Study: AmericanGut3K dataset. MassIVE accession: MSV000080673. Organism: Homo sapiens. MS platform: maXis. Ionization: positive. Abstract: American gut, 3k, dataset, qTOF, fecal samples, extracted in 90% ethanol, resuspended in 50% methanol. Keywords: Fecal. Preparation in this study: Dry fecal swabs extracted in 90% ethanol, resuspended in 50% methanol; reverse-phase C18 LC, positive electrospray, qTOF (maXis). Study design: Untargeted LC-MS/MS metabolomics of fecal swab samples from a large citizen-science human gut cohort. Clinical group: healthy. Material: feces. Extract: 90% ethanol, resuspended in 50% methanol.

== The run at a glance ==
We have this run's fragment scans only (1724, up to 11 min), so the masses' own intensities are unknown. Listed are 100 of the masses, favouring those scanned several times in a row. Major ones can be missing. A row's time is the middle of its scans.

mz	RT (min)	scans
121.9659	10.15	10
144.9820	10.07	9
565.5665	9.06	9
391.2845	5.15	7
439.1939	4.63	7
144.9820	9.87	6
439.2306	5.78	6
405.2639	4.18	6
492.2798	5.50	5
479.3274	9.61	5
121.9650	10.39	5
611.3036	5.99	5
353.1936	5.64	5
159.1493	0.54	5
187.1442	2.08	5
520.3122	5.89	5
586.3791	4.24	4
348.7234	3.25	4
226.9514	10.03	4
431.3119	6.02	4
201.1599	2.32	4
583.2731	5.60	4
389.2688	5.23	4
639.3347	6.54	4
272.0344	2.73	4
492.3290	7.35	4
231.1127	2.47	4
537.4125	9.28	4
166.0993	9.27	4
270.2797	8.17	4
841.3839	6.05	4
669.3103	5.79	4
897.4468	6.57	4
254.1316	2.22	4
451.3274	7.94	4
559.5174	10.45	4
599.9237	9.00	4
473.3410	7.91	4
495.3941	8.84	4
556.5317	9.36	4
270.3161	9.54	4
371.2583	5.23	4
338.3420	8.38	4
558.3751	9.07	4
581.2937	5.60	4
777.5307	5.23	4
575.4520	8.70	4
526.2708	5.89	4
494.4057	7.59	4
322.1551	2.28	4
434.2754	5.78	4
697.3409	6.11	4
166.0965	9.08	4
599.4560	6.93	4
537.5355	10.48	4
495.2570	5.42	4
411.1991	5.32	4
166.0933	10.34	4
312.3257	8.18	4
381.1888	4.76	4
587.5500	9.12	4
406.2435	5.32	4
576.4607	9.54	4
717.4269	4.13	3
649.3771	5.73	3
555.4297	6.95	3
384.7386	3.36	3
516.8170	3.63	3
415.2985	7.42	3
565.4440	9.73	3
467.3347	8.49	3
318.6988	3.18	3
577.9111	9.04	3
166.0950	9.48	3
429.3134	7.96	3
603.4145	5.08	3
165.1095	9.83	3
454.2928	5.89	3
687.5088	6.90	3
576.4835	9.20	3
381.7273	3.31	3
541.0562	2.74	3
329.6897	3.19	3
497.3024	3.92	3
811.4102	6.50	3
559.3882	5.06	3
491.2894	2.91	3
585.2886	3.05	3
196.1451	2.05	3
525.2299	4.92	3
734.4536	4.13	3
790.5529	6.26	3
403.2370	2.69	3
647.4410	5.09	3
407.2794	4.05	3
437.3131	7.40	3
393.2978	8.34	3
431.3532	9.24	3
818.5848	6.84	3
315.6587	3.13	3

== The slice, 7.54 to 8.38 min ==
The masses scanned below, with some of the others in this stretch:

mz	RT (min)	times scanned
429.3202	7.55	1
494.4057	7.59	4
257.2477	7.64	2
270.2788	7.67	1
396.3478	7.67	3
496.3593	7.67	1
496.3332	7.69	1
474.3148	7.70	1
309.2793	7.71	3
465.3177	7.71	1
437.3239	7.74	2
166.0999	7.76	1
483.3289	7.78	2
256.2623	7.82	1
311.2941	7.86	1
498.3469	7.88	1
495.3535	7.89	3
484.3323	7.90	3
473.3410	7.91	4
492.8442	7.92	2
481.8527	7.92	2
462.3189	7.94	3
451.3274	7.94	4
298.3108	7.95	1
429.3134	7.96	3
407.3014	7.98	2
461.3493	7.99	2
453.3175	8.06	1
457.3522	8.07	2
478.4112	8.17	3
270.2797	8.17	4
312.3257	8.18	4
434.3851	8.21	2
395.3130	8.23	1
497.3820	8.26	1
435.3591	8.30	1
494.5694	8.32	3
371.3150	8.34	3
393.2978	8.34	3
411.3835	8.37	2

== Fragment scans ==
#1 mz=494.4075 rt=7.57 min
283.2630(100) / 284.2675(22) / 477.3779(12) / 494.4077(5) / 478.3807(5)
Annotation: Ion formula C26H56NO7+; adduct and structure open. Much of the strong signal is not assigned to this ion.

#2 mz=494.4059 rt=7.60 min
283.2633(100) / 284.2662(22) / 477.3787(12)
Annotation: Ion formula C26H56NO7+; adduct and structure open. Much of the strong signal is not assigned to this ion.

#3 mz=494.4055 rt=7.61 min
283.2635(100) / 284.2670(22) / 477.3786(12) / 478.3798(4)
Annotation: Ion formula C26H56NO7+; adduct and structure open. Much of the strong signal is not assigned to this ion.

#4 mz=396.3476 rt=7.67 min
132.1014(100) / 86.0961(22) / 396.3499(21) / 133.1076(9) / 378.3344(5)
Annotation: Tentatively the lipid FA 18:1 amide of leucine (C24H45NO3, [M+H]+). A better scan would help confirm this.
Fragment ions:
  86.0961 = C5H12N+
  132.1014 = C6H14NO2+
  396.3499 = C24H46NO3+ precursor

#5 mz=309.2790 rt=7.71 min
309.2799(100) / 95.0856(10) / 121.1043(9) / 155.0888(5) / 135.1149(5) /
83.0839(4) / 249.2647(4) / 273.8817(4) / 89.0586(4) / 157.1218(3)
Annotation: Ion formula C20H37O2+; adduct and structure open.

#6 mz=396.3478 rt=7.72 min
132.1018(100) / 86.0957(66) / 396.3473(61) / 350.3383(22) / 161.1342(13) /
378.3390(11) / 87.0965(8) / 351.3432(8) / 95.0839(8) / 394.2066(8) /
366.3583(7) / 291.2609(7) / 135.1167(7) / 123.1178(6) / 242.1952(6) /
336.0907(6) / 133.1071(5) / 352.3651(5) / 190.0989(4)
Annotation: Tentatively the lipid FA 18:1 amide of leucine (C24H45NO3, [M+H]+). A better scan would help confirm this.
Fragment ions:
  86.0957 = C5H12N+
  132.1018 = C6H14NO2+
  135.1167 = C10H15+
  396.3473 = C24H46NO3+ precursor

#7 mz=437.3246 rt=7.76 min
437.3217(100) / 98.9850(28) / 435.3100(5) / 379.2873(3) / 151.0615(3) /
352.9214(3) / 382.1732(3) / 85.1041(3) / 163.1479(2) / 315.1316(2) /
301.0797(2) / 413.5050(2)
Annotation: Tentative composition C24H46NaO5+. This ion alone may not settle the call.
Fragment ions:
  163.1479 = C12H19+
  437.3217 = C24H46NaO5+ precursor

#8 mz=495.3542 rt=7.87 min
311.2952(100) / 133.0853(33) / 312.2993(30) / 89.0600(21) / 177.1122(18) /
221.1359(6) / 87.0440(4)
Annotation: Tentative composition C24H52N2O6P+. A better scan would help confirm this.
Fragment ions:
  87.0440 = C4H7O2+
  311.2952 = C20H39O2+

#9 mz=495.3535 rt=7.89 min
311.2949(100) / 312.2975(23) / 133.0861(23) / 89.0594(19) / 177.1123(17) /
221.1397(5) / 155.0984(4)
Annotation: Tentative composition C24H52N2O6P+. A better scan would help confirm this.
Fragment ions:
  311.2949 = C20H39O2+

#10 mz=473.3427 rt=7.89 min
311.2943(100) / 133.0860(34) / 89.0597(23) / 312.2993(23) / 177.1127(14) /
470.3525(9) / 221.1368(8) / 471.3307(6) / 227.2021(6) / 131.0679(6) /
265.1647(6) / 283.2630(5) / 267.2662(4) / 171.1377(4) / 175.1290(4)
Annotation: Low-mass fragments fit 89.0597 C4H9O2+. Commonly read as 89.0597 (polyethylene glycol unit), though other structures fit.

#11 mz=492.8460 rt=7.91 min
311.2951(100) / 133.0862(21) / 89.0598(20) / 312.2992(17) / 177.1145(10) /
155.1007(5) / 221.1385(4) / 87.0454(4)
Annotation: Low-mass fragments fit 89.0598 C4H9O2+. Commonly read as 89.0598 (polyethylene glycol unit), though other structures fit.

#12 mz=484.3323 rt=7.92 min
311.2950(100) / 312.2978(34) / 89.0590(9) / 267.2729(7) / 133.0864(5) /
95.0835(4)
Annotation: Low-mass fragments fit 89.0590 C4H9O2+.

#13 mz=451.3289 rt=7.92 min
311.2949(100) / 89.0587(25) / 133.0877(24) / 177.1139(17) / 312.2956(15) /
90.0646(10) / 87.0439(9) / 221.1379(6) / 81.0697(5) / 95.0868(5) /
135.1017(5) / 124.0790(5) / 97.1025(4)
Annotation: Low-mass fragments fit 87.0439 C4H7O2+, 81.0697 C6H9+.

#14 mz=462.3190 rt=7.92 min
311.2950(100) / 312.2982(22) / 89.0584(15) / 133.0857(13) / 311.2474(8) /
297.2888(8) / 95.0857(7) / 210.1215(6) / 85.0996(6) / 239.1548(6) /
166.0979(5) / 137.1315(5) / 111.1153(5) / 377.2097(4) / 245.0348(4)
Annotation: Tentative composition C27H44NO5+. A better scan would help confirm this.
Fragment ions:
  95.0857 = C7H11+
  137.1315 = C10H17+
  311.2950 = C20H39O2+
Structure candidates for C27H40O5 [M+NH4]+, most likely first:
  CC1CCC2(OC1)OC1CC3C4CCC5CC(O)CCC5(C)C4C(=O)C(=O)C3(C)C1C2C, p=10%
  CC1COC2(OC3CC4C5CCC6CC(O)CCC6(C)C5CC(=O)C4(C)C3C2C)C(=O)C1, p=7%
  Nummularogenin, CC1CCC2(OC1)OC1CC3C4CCC5CC(O)C(=O)CC5(C)C4CC(=O)C3(C)C1C2C, p=3%
  not listed, p=80%

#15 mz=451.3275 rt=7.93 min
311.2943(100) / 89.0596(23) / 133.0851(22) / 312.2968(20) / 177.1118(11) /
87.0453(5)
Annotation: Low-mass fragments fit 89.0596 C4H9O2+. Commonly read as 89.0596 (polyethylene glycol unit), though other structures fit. Formula candidates: C23H47O8+, score 0.40.

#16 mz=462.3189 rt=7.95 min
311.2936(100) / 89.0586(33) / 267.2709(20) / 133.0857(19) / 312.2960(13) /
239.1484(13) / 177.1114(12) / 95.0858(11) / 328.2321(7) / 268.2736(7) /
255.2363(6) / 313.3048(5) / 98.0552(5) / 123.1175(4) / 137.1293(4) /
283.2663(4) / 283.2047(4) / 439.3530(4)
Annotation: Tentative composition C27H44NO5+. A better scan would help confirm this.
Fragment ions:
  95.0858 = C7H11+
  123.1175 = C9H15+
  283.2047 = C20H27O+
  311.2936 = C20H39O2+
Structure candidates for C27H40O5 [M+NH4]+, most likely first:
  CC1COC2(OC3CC4C5CCC6CC(O)CCC6(C)C5CC(=O)C4(C)C3C2C)C(=O)C1, p=8%
  Nummularogenin, CC1CCC2(OC1)OC1CC3C4CCC5CC(O)C(=O)CC5(C)C4CC(=O)C3(C)C1C2C, p=3%
  not listed, p=89%

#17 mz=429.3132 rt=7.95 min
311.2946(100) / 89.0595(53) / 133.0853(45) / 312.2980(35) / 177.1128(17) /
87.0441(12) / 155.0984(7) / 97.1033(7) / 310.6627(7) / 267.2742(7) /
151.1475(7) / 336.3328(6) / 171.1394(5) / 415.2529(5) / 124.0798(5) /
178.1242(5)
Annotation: Low-mass fragments fit 151.1475 C11H19+, 89.0595 C4H9O2+, 87.0441 C4H7O2+. Commonly read as 89.0595 (polyethylene glycol unit), though other structures fit.

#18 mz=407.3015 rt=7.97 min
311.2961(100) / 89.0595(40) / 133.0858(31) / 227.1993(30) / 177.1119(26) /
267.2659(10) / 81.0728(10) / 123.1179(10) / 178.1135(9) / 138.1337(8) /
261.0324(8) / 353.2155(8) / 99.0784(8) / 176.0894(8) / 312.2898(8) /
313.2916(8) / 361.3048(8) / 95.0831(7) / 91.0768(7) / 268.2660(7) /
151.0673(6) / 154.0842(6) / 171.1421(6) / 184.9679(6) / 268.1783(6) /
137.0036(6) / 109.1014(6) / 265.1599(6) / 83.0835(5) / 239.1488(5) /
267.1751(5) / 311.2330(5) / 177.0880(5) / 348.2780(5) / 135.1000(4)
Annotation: Tentative composition C21H43O7+. A better scan would help confirm this.

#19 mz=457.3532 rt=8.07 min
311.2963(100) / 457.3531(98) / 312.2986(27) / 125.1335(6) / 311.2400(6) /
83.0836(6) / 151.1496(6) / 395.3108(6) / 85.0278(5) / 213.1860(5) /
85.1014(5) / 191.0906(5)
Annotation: Tentative composition C26H49O6+. A better scan would help confirm this.

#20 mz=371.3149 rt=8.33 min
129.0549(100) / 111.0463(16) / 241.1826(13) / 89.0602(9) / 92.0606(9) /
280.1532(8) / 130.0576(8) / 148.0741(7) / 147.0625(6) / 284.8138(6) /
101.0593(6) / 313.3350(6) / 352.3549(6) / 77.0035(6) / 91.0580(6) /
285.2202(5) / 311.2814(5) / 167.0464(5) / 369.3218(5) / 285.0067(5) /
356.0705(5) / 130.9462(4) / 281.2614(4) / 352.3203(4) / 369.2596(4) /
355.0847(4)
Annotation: Ion formula C22H43O4+; adduct and structure open.
Fragment ions:
  101.0593 = C5H9O2+
  129.0549 = C6H9O3+

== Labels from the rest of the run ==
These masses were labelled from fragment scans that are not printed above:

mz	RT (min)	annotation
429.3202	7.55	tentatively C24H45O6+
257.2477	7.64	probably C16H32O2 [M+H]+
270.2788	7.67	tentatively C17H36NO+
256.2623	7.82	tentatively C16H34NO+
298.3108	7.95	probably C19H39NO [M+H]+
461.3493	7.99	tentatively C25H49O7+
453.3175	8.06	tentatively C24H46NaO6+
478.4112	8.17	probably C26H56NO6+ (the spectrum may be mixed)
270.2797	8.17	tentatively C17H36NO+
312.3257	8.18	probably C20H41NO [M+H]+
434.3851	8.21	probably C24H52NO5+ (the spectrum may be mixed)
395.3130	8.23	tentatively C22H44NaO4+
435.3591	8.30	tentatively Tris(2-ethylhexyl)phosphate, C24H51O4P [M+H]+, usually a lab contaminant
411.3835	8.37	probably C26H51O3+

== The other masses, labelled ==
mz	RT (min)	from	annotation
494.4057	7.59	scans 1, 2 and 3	probably C26H56NO7+ (the spectrum may be mixed)
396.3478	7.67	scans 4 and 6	tentatively FA 18:1 amide of leucine, C24H45NO3 [M+H]+
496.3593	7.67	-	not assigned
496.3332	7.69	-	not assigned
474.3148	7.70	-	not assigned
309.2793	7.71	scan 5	probably C20H37O2+
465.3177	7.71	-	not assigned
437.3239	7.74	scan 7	tentatively C24H46NaO5+
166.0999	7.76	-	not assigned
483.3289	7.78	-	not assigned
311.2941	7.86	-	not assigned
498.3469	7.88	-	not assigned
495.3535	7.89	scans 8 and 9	tentatively C24H52N2O6P+
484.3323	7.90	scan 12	not assigned
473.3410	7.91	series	probably an ethoxylated polymer, one of a series 44.026 Da apart in neutral mass
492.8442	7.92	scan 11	not assigned
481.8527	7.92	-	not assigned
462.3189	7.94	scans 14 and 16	tentatively C27H44NO5+
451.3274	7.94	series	probably an ethoxylated polymer, one of a series 44.026 Da apart in neutral mass
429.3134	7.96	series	probably an ethoxylated polymer, one of a series 44.026 Da apart in neutral mass
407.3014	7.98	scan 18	tentatively C21H43O7+, in a PEG-type series, so probably a contaminant
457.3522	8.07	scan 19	tentatively C26H49O6+
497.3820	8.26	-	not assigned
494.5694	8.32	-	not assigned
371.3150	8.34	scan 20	C22H43O4+
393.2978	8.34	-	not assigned